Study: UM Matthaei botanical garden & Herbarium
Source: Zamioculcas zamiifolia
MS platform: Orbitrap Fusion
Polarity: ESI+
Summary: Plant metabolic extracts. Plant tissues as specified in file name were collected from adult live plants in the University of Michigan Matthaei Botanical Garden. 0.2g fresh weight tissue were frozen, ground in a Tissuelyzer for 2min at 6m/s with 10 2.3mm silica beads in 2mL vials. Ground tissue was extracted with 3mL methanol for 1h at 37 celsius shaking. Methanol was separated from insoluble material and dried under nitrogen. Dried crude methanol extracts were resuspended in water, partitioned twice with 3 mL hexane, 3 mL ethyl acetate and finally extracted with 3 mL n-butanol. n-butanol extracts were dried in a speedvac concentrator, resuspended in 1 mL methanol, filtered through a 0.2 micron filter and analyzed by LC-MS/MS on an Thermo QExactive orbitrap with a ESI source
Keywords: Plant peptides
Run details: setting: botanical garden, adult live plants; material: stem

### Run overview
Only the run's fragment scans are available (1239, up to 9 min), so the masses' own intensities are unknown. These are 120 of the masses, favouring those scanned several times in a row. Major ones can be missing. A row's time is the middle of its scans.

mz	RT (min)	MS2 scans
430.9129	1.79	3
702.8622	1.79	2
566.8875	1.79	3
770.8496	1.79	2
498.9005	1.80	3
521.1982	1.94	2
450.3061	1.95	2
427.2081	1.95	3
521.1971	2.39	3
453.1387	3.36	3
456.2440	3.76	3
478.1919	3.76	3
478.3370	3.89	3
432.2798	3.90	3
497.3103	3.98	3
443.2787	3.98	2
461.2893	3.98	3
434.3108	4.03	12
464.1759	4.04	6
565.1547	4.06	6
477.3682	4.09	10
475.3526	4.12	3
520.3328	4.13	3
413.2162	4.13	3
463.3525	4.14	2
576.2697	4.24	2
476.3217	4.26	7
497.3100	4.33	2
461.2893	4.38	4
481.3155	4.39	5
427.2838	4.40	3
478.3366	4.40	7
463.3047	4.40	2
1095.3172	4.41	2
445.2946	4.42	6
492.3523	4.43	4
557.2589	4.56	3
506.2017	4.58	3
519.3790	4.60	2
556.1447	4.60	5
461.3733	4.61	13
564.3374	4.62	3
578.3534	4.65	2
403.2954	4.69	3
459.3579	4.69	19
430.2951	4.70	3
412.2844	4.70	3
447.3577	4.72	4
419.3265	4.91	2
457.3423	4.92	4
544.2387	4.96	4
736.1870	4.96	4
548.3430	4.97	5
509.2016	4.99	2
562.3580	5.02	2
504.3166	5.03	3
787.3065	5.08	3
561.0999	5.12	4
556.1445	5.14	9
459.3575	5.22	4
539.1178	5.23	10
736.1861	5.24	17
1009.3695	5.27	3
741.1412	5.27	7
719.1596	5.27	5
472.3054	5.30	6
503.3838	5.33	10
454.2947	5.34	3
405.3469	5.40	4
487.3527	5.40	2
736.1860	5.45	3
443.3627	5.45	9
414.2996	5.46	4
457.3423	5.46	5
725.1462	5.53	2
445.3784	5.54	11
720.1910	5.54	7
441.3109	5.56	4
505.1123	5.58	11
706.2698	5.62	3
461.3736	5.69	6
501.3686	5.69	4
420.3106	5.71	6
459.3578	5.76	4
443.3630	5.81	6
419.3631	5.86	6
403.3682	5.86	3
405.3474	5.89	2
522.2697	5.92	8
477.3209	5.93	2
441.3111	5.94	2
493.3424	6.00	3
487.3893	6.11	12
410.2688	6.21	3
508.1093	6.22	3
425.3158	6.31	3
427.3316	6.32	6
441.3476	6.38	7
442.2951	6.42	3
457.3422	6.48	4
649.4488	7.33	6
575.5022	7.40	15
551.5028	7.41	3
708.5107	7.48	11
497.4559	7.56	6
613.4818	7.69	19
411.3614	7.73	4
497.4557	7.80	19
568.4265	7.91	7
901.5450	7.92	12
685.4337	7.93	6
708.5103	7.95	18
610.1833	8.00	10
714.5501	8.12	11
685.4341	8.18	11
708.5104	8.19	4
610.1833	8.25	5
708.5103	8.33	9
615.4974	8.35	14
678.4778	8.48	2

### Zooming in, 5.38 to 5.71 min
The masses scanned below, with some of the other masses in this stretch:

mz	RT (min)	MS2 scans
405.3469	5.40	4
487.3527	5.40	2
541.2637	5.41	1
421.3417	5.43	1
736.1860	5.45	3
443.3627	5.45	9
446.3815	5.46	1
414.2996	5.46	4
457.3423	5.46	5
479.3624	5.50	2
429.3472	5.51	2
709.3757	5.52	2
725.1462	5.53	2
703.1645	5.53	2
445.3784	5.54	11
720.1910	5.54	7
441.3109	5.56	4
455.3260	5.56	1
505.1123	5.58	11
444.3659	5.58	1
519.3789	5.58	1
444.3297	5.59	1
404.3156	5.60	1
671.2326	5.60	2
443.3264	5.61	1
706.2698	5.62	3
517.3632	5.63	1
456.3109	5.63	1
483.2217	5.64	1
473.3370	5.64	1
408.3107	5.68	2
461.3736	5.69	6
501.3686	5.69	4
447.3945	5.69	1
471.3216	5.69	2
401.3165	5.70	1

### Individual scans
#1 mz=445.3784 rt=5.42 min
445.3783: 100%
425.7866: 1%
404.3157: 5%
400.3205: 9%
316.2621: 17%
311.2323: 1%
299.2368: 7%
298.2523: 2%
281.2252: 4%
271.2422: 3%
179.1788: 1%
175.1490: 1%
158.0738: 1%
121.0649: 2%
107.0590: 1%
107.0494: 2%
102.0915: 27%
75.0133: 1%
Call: Likely formula C28H48N2O2 ([M+H]+, ion C28H49N2O2+).
Chance of each structure for C28H48N2O2 [M+H]+:
CC(C)CC(=O)NC1CCC2(C)C(CCC3C2CCC2(C)C3CCC2C(C)N(C)C)C1=O (in silico): 0.10
none of these: 0.90
Annotated peaks:
445.3783 precursor
400.3205 C26H42NO2+ (C2H7N lost)
299.2368 C21H31O+ (C7H18N2O lost)
298.2523 C21H32N+ (C7H17NO2 lost)
271.2422 C20H31+ (C8H18N2O2 lost)
179.1788 C13H23+
121.0649 C8H9O+
107.0494 C7H7O+
102.0915 C5H12NO+

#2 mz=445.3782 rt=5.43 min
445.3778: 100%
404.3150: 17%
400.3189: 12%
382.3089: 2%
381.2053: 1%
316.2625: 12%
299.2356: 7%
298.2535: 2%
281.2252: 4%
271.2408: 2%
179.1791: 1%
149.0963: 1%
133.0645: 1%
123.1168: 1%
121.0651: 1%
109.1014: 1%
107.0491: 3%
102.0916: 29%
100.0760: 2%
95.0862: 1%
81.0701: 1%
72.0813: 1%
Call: Likely formula C28H48N2O2 ([M+H]+, ion C28H49N2O2+).
Chance of each structure for C28H48N2O2 [M+H]+:
CC(C)CC(=O)NC1CCC2(C)C(CCC3C2CCC2(C)C3CCC2C(C)N(C)C)C1=O (in silico): 0.10
none of these: 0.90
Annotated peaks:
445.3778 precursor
316.2625 C21H34NO+ (C7H15NO lost)
298.2535 C21H32N+ (C7H17NO2 lost)
121.0651 C8H9O+
107.0491 C7H7O+
102.0916 C5H12NO+
100.0760 C5H10NO+
72.0813 C4H10N+

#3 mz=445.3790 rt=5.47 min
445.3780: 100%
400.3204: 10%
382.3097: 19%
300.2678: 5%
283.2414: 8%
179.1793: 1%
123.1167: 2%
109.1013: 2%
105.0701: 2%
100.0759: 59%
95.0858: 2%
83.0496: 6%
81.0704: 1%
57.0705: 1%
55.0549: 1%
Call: Likely formula C28H48N2O2 ([M+H]+, ion C28H49N2O2+).
Annotated peaks:
445.3780 precursor
400.3204 C26H42NO2+ (C2H7N lost)
382.3097 C26H40NO+
300.2678 C21H34N+ (C7H15NO2 lost)
283.2414 C21H31+ (C7H18N2O2 lost)
109.1013 C8H13+
100.0759 C5H10NO+
83.0496 C5H7O+

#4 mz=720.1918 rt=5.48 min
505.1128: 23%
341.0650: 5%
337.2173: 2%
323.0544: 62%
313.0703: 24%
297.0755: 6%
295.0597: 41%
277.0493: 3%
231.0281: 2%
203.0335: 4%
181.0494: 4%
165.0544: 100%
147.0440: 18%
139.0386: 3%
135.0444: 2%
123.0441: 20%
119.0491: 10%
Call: Tentatively O=C(C=Cc1ccc(O)c2c1C(C(=O)OC(Cc1ccc(O)cc1)C(=O)O)C(c1ccc(O)c(O)c1)O2)OC(Cc1ccc(O)c(O)c1)C(=O)O or a related isomer (C36H30O15, [M+NH4]+). Class: 2-arylbenzofuran flavonoids.
Chance of each structure for C36H30O15 [M+NH4]+:
O=C(C=Cc1ccc(O)c2c1C(C(=O)OC(Cc1ccc(O)cc1)C(=O)O)C(c1ccc(O)c(O)c1)O2)OC(Cc1ccc(O)c(O)c1)C(=O)O: 0.32
O=C(C=Cc1ccc(O)c2c1C(C(=O)OC(Cc1ccc(O)c(O)c1)C(=O)O)C(c1ccc(O)c(O)c1)O2)OC(Cc1ccc(O)cc1)C(=O)O (in silico): 0.07
none of these: 0.61
Annotated peaks:
505.1128 C27H21O10+
341.0650 C18H13O7+
323.0544 C18H11O6+
313.0703 C17H13O6+
297.0755 C17H13O5+
295.0597 C17H11O5+
165.0544 C9H9O3+
147.0440 C9H7O2+
123.0441 C7H7O2+
119.0491 C8H7O+

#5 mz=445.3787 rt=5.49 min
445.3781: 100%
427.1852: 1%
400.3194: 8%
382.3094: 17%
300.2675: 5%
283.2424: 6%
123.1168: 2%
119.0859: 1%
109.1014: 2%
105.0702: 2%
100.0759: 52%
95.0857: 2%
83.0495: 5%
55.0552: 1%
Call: Likely formula C28H48N2O2 ([M+H]+, ion C28H49N2O2+).
Annotated peaks:
445.3781 precursor
382.3094 C26H40NO+
300.2675 C21H34N+ (C7H15NO2 lost)
283.2424 C21H31+ (C7H18N2O2 lost)
123.1168 C9H15+
100.0759 C5H10NO+
83.0495 C5H7O+

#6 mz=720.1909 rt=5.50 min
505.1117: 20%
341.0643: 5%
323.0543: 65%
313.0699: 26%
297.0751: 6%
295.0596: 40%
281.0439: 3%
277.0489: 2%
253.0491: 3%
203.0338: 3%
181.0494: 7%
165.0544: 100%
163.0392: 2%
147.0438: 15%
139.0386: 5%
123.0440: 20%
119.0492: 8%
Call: Tentatively O=C(C=Cc1ccc(O)c2c1C(C(=O)OC(Cc1ccc(O)cc1)C(=O)O)C(c1ccc(O)c(O)c1)O2)OC(Cc1ccc(O)c(O)c1)C(=O)O or a related isomer (C36H30O15, [M+NH4]+).
Chance of each structure for C36H30O15 [M+NH4]+:
O=C(C=Cc1ccc(O)c2c1C(C(=O)OC(Cc1ccc(O)cc1)C(=O)O)C(c1ccc(O)c(O)c1)O2)OC(Cc1ccc(O)c(O)c1)C(=O)O: 0.32
O=C(C=Cc1ccc(O)c2c1C(C(=O)OC(Cc1ccc(O)c(O)c1)C(=O)O)C(c1ccc(O)c(O)c1)O2)OC(Cc1ccc(O)cc1)C(=O)O (in silico): 0.07
none of these: 0.61
Annotated peaks:
505.1117 C27H21O10+
323.0543 C18H11O6+
313.0699 C17H13O6+
297.0751 C17H13O5+
295.0596 C17H11O5+
181.0494 C9H9O4+
165.0544 C9H9O3+
147.0438 C9H7O2+
139.0386 C7H7O3+
123.0440 C7H7O2+
119.0492 C8H7O+

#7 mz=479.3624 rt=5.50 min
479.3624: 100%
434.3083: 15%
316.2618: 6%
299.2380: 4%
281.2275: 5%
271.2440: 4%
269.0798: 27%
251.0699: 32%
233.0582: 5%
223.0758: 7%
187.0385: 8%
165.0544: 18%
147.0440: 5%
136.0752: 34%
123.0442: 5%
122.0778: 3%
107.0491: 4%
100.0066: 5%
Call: Composition C31H47N2O2+; not identified further. A better scan would help confirm this.

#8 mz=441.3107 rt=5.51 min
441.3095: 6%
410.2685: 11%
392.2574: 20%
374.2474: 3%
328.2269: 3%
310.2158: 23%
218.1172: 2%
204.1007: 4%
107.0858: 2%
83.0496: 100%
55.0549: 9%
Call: Likely formula C27H40N2O3 ([M+H]+, ion C27H41N2O3+).
Annotated peaks:
441.3095 precursor
410.2685 C26H36NO3+ (CH5N lost)
392.2574 C26H34NO2+
310.2158 C21H28NO+ (C6H13NO2 lost)
83.0496 C5H7O+
55.0549 C4H7+

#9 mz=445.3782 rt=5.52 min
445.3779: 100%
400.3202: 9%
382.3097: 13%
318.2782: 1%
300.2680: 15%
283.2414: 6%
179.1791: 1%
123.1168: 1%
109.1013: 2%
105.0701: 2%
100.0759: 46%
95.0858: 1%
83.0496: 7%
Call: Likely formula C28H48N2O2 ([M+H]+, ion C28H49N2O2+).
Annotated peaks:
445.3779 precursor
400.3202 C26H42NO2+ (C2H7N lost)
382.3097 C26H40NO+
300.2680 C21H34N+ (C7H15NO2 lost)
283.2414 C21H31+ (C7H18N2O2 lost)
100.0759 C5H10NO+
83.0496 C5H7O+

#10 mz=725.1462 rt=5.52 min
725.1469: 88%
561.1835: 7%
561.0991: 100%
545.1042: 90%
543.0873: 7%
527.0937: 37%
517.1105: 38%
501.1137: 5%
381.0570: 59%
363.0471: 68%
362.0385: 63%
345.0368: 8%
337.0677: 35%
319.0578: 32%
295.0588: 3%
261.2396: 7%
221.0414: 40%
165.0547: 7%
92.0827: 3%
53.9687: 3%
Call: Elutes with scan 4, and the two masses fit one molecule, C36H30O15, as [M+NH4]+ there and [M+Na]+ here. Tentatively O=C(C=Cc1ccc(O)c2c1C(C(=O)OC(Cc1ccc(O)cc1)C(=O)O)C(c1ccc(O)c(O)c1)O2)OC(Cc1ccc(O)c(O)c1)C(=O)O or a related isomer (C36H30O15, [M+Na]+).
Chance of each structure for C36H30O15 [M+Na]+:
O=C(C=Cc1ccc(O)c2c1C(C(=O)OC(Cc1ccc(O)cc1)C(=O)O)C(c1ccc(O)c(O)c1)O2)OC(Cc1ccc(O)c(O)c1)C(=O)O: 0.35
O=C(C=Cc1ccc(O)c2c1C(C(=O)OC(Cc1ccc(O)c(O)c1)C(=O)O)C(c1ccc(O)c(O)c1)O2)OC(Cc1ccc(O)cc1)C(=O)O (in silico): 0.03
none of these: 0.62
Annotated peaks:
725.1469 precursor
561.0991 C27H22NaO12+ (C9H8O3 lost)
545.1042 C27H22NaO11+ (C9H8O4 lost)
527.0937 C27H20NaO10+ (C9H10O5 lost)
517.1105 C26H22NaO10+
381.0570 C18H14NaO8+
363.0471 C18H12NaO7+
362.0385 C18H11NaO7+•
345.0368 C18H10NaO6+
337.0677 C17H14NaO6+
319.0578 C17H12NaO5+
221.0414 C9H10NaO5+
165.0547 C9H9O3+

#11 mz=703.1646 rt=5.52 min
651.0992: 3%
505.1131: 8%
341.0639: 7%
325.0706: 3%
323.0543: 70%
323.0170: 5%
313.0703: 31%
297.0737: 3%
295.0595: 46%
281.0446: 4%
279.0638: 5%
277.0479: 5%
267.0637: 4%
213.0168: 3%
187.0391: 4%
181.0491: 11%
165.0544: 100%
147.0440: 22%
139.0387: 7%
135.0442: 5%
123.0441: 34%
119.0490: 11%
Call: Elutes with scan 4, and the two masses fit one molecule, C36H30O15, as [M+NH4]+ there and [M+H]+ here. Tentatively O=C(C=Cc1ccc(O)c2c1C(C(=O)OC(Cc1ccc(O)cc1)C(=O)O)C(c1ccc(O)c(O)c1)O2)OC(Cc1ccc(O)c(O)c1)C(=O)O or a related isomer (C36H30O15, [M+H]+).
Chance of each structure for C36H30O15 [M+H]+:
O=C(C=Cc1ccc(O)c2c1C(C(=O)OC(Cc1ccc(O)cc1)C(=O)O)C(c1ccc(O)c(O)c1)O2)OC(Cc1ccc(O)c(O)c1)C(=O)O: 0.18
none of these: 0.82
Annotated peaks:
505.1131 C27H21O10+ (C9H10O5 lost)
323.0543 C18H11O6+
313.0703 C17H13O6+
295.0595 C17H11O5+
281.0446 C16H9O5+
187.0391 C11H7O3+
181.0491 C9H9O4+
165.0544 C9H9O3+
147.0440 C9H7O2+
139.0387 C7H7O3+
135.0442 C8H7O2+
123.0441 C7H7O2+
119.0490 C8H7O+

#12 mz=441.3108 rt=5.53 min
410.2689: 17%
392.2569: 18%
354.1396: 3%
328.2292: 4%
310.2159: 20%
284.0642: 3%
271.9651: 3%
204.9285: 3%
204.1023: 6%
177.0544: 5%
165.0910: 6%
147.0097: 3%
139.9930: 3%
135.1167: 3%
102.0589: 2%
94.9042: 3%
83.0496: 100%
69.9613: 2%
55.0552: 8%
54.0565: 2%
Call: Likely formula C27H40N2O3 ([M+H]+, ion C27H41N2O3+). Class: Steroids and steroid derivatives.
Annotated peaks:
410.2689 C26H36NO3+ (CH5N lost)
310.2159 C21H28NO+ (C6H13NO2 lost)
204.1023 C12H14NO2+
177.0544 C10H9O3+
165.0910 C10H13O2+
83.0496 C5H7O+
55.0552 C4H7+

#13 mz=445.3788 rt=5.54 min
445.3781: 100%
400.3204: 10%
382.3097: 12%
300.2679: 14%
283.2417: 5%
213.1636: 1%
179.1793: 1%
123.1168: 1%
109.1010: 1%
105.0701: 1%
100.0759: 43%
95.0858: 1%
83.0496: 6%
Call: Likely formula C28H48N2O2 ([M+H]+, ion C28H49N2O2+).
Annotated peaks:
445.3781 precursor
400.3204 C26H42NO2+ (C2H7N lost)
382.3097 C26H40NO+
300.2679 C21H34N+ (C7H15NO2 lost)
283.2417 C21H31+ (C7H18N2O2 lost)
100.0759 C5H10NO+
83.0496 C5H7O+

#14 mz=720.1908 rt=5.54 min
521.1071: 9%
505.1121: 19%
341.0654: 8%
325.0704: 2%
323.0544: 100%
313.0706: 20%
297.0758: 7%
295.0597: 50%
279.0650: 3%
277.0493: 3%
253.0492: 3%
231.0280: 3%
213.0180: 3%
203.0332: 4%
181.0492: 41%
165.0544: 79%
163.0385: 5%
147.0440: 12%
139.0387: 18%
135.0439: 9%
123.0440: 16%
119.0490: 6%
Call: Tentatively O=C(C=Cc1ccc(O)c2c1C(C(=O)OC(Cc1ccc(O)cc1)C(=O)O)C(c1ccc(O)c(O)c1)O2)OC(Cc1ccc(O)c(O)c1)C(=O)O or a related isomer (C36H30O15, [M+NH4]+). Class: 2-arylbenzofuran flavonoids.
Chance of each structure for C36H30O15 [M+NH4]+:
O=C(C=Cc1ccc(O)c2c1C(C(=O)OC(Cc1ccc(O)cc1)C(=O)O)C(c1ccc(O)c(O)c1)O2)OC(Cc1ccc(O)c(O)c1)C(=O)O: 0.32
O=C(C=Cc1ccc(O)c2c1C(C(=O)OC(Cc1ccc(O)c(O)c1)C(=O)O)C(c1ccc(O)c(O)c1)O2)OC(Cc1ccc(O)cc1)C(=O)O (in silico): 0.07
none of these: 0.61
Annotated peaks:
521.1071 C27H21O11+ (C9H13NO4 lost)
505.1121 C27H21O10+
341.0654 C18H13O7+
323.0544 C18H11O6+
313.0706 C17H13O6+
297.0758 C17H13O5+
295.0597 C17H11O5+
203.0332 C11H7O4+
181.0492 C9H9O4+
165.0544 C9H9O3+
163.0385 C9H7O3+
147.0440 C9H7O2+
139.0387 C7H7O3+
135.0439 C8H7O2+
123.0440 C7H7O2+
119.0490 C8H7O+

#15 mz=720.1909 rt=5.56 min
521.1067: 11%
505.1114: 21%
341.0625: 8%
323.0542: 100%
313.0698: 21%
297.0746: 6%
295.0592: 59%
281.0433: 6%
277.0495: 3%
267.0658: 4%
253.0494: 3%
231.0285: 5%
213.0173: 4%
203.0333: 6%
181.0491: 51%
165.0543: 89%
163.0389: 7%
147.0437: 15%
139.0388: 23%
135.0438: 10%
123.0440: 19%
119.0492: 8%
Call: Tentatively O=C(C=Cc1ccc(O)c2c1C(C(=O)OC(Cc1ccc(O)cc1)C(=O)O)C(c1ccc(O)c(O)c1)O2)OC(Cc1ccc(O)c(O)c1)C(=O)O or a related isomer (C36H30O15, [M+NH4]+).
Chance of each structure for C36H30O15 [M+NH4]+:
O=C(C=Cc1ccc(O)c2c1C(C(=O)OC(Cc1ccc(O)cc1)C(=O)O)C(c1ccc(O)c(O)c1)O2)OC(Cc1ccc(O)c(O)c1)C(=O)O: 0.32
O=C(C=Cc1ccc(O)c2c1C(C(=O)OC(Cc1ccc(O)c(O)c1)C(=O)O)C(c1ccc(O)c(O)c1)O2)OC(Cc1ccc(O)cc1)C(=O)O (in silico): 0.07
none of these: 0.61
Annotated peaks:
521.1067 C27H21O11+ (C9H13NO4 lost)
505.1114 C27H21O10+
323.0542 C18H11O6+
313.0698 C17H13O6+
297.0746 C17H13O5+
295.0592 C17H11O5+
231.0285 C12H7O5+
203.0333 C11H7O4+
181.0491 C9H9O4+
165.0543 C9H9O3+
163.0389 C9H7O3+
147.0437 C9H7O2+
139.0388 C7H7O3+
135.0438 C8H7O2+
123.0440 C7H7O2+
119.0492 C8H7O+

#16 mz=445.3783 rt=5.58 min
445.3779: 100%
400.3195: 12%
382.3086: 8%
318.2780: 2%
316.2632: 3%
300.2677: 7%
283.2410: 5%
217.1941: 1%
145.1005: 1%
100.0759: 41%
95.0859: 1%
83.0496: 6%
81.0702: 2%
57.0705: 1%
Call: Likely formula C28H48N2O2 ([M+H]+, ion C28H49N2O2+).
Annotated peaks:
445.3779 precursor
316.2632 C21H34NO+ (C7H15NO lost)
300.2677 C21H34N+ (C7H15NO2 lost)
283.2410 C21H31+ (C7H18N2O2 lost)
100.0759 C5H10NO+
83.0496 C5H7O+
81.0702 C6H9+

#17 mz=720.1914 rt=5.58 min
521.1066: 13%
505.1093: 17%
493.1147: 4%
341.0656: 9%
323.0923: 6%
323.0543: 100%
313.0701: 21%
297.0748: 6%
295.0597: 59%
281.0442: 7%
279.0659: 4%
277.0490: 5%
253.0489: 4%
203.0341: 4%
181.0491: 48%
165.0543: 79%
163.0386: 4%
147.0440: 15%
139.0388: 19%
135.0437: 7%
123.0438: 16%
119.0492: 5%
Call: Tentatively O=C(C=Cc1ccc(O)c2c1C(C(=O)OC(Cc1ccc(O)cc1)C(=O)O)C(c1ccc(O)c(O)c1)O2)OC(Cc1ccc(O)c(O)c1)C(=O)O or a related isomer (C36H30O15, [M+NH4]+). Class: 2-arylbenzofuran flavonoids.
Chance of each structure for C36H30O15 [M+NH4]+:
O=C(C=Cc1ccc(O)c2c1C(C(=O)OC(Cc1ccc(O)cc1)C(=O)O)C(c1ccc(O)c(O)c1)O2)OC(Cc1ccc(O)c(O)c1)C(=O)O: 0.32
O=C(C=Cc1ccc(O)c2c1C(C(=O)OC(Cc1ccc(O)c(O)c1)C(=O)O)C(c1ccc(O)c(O)c1)O2)OC(Cc1ccc(O)cc1)C(=O)O (in silico): 0.07
none of these: 0.61
Annotated peaks:
521.1066 C27H21O11+ (C9H13NO4 lost)
341.0656 C18H13O7+
323.0543 C18H11O6+
313.0701 C17H13O6+
297.0748 C17H13O5+
295.0597 C17H11O5+
281.0442 C16H9O5+
279.0659 C17H11O4+
277.0490 C17H9O4+
203.0341 C11H7O4+
181.0491 C9H9O4+
165.0543 C9H9O3+
163.0386 C9H7O3+
147.0440 C9H7O2+
139.0388 C7H7O3+
135.0437 C8H7O2+
123.0438 C7H7O2+
119.0492 C8H7O+

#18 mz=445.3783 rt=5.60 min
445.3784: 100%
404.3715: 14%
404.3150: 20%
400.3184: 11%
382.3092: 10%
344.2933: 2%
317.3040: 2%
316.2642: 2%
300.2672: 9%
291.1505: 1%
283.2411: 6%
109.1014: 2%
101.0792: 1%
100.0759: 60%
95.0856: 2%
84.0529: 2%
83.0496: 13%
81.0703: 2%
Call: Likely formula C28H48N2O2 ([M+H]+, ion C28H49N2O2+).
Annotated peaks:
445.3784 precursor
382.3092 C26H40NO+
283.2411 C21H31+ (C7H18N2O2 lost)
100.0759 C5H10NO+
83.0496 C5H7O+

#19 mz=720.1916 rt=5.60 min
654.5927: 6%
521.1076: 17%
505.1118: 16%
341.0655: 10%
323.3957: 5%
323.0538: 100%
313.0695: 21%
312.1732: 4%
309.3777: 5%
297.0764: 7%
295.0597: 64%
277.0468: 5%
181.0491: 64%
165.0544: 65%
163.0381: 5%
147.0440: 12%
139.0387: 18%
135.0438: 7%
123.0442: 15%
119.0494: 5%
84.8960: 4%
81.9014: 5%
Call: Tentatively O=C(C=Cc1ccc(O)c2c1C(C(=O)OC(Cc1ccc(O)cc1)C(=O)O)C(c1ccc(O)c(O)c1)O2)OC(Cc1ccc(O)c(O)c1)C(=O)O or a related isomer (C36H30O15, [M+NH4]+).
Chance of each structure for C36H30O15 [M+NH4]+:
O=C(C=Cc1ccc(O)c2c1C(C(=O)OC(Cc1ccc(O)cc1)C(=O)O)C(c1ccc(O)c(O)c1)O2)OC(Cc1ccc(O)c(O)c1)C(=O)O: 0.32
O=C(C=Cc1ccc(O)c2c1C(C(=O)OC(Cc1ccc(O)c(O)c1)C(=O)O)C(c1ccc(O)c(O)c1)O2)OC(Cc1ccc(O)cc1)C(=O)O (in silico): 0.07
none of these: 0.61
Annotated peaks:
521.1076 C27H21O11+ (C9H13NO4 lost)
505.1118 C27H21O10+
341.0655 C18H13O7+
323.0538 C18H11O6+
313.0695 C17H13O6+
297.0764 C17H13O5+
295.0597 C17H11O5+
181.0491 C9H9O4+
165.0544 C9H9O3+
163.0381 C9H7O3+
147.0440 C9H7O2+
139.0387 C7H7O3+
135.0438 C8H7O2+
123.0442 C7H7O2+
119.0494 C8H7O+

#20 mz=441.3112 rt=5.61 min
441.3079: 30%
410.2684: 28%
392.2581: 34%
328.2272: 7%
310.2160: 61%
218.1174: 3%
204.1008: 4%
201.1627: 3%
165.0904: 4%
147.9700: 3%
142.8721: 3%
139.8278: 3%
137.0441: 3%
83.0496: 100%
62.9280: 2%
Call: Likely formula C27H40N2O3 ([M+H]+, ion C27H41N2O3+).
Annotated peaks:
441.3079 precursor
410.2684 C26H36NO3+ (CH5N lost)
392.2581 C26H34NO2+
328.2272 C21H30NO2+ (C6H11NO lost)
310.2160 C21H28NO+ (C6H13NO2 lost)
204.1008 C12H14NO2+
83.0496 C5H7O+

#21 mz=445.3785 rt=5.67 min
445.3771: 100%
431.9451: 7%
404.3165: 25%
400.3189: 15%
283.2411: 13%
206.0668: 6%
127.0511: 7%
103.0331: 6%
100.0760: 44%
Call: Tentative composition C28H49N2O2+.
Chance of each structure for C28H48N2O2 [M+H]+:
CC(C)=CC(=O)NC1CC2CCC3C(CCC4(C)C3CCC4C(C)N(C)C)C2(C)CC1O: 0.27
CC(C)=CC(=O)NC1CCC2(C)C(CCC3C4CCC(C(C)N(C)C)C4(C)CC(O)C32)C1: 0.05
CC=C(C)C(=O)NC1CCC2(C)C(CCC3C4CCC(C(C)N(C)C)C4(C)CC(O)C32)C1: 0.04
CC=C(C)C(=O)NC1CC2CCC3C(CCC4(C)C3CCC4C(C)N(C)C)C2(C)CC1O: 0.03
none of these: 0.61
Annotated peaks:
445.3771 precursor
283.2411 C21H31+ (C7H18N2O2 lost)
127.0511 C5H7N2O2+
100.0760 C5H10NO+

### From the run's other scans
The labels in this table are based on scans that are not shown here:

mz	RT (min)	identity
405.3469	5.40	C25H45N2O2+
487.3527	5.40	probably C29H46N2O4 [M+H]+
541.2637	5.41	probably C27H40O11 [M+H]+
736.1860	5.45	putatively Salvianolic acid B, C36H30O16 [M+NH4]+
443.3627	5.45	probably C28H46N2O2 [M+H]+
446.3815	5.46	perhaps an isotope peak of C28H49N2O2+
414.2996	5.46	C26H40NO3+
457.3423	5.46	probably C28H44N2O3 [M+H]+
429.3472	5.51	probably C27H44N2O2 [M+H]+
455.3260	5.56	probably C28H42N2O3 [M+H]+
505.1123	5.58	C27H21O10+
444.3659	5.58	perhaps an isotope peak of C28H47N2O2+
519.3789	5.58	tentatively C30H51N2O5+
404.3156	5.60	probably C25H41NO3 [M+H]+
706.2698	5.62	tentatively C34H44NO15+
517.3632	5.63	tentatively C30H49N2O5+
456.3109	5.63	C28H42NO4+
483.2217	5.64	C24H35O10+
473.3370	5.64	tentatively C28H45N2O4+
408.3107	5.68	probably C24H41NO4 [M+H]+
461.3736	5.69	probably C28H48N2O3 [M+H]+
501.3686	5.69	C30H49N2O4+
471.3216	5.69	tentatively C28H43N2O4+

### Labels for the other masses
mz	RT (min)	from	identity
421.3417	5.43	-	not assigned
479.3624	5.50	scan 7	probably C31H47N2O2+
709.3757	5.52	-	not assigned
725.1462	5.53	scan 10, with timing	probably [M+Na]+ of the molecule that gives 703.1645 (C36H30O15)
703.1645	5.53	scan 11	tentatively O=C(C=Cc1ccc(O)c2c1C(C(=O)OC(Cc1ccc(O)cc1)C(=O)O)C(c1ccc(O)c(O)c1)O2)OC(Cc1ccc(O)c(O)c1)C(=O)O or an isomer, C36H30O15 [M+H]+
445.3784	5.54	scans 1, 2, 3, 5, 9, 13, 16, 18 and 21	probably C28H48N2O2 [M+H]+
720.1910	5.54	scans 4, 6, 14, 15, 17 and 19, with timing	probably [M+NH4]+ of the molecule that gives 703.1645 (C36H30O15)
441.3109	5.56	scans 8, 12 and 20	probably C27H40N2O3 [M+H]+
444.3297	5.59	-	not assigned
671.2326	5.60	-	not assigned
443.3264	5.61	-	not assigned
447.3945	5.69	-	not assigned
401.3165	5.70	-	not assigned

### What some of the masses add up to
- At 5.53 min, 3 masses probably come from one molecule, tentatively O=C(C=Cc1ccc(O)c2c1C(C(=O)OC(Cc1ccc(O)cc1)C(=O)O)C(c1ccc(O)c(O)c1)O2)OC(Cc1ccc(O)c(O)c1)C(=O)O or an isomer (C36H30O15): 703.1645 [M+H]+, 725.1462 [M+Na]+ and 720.1910 [M+NH4]+.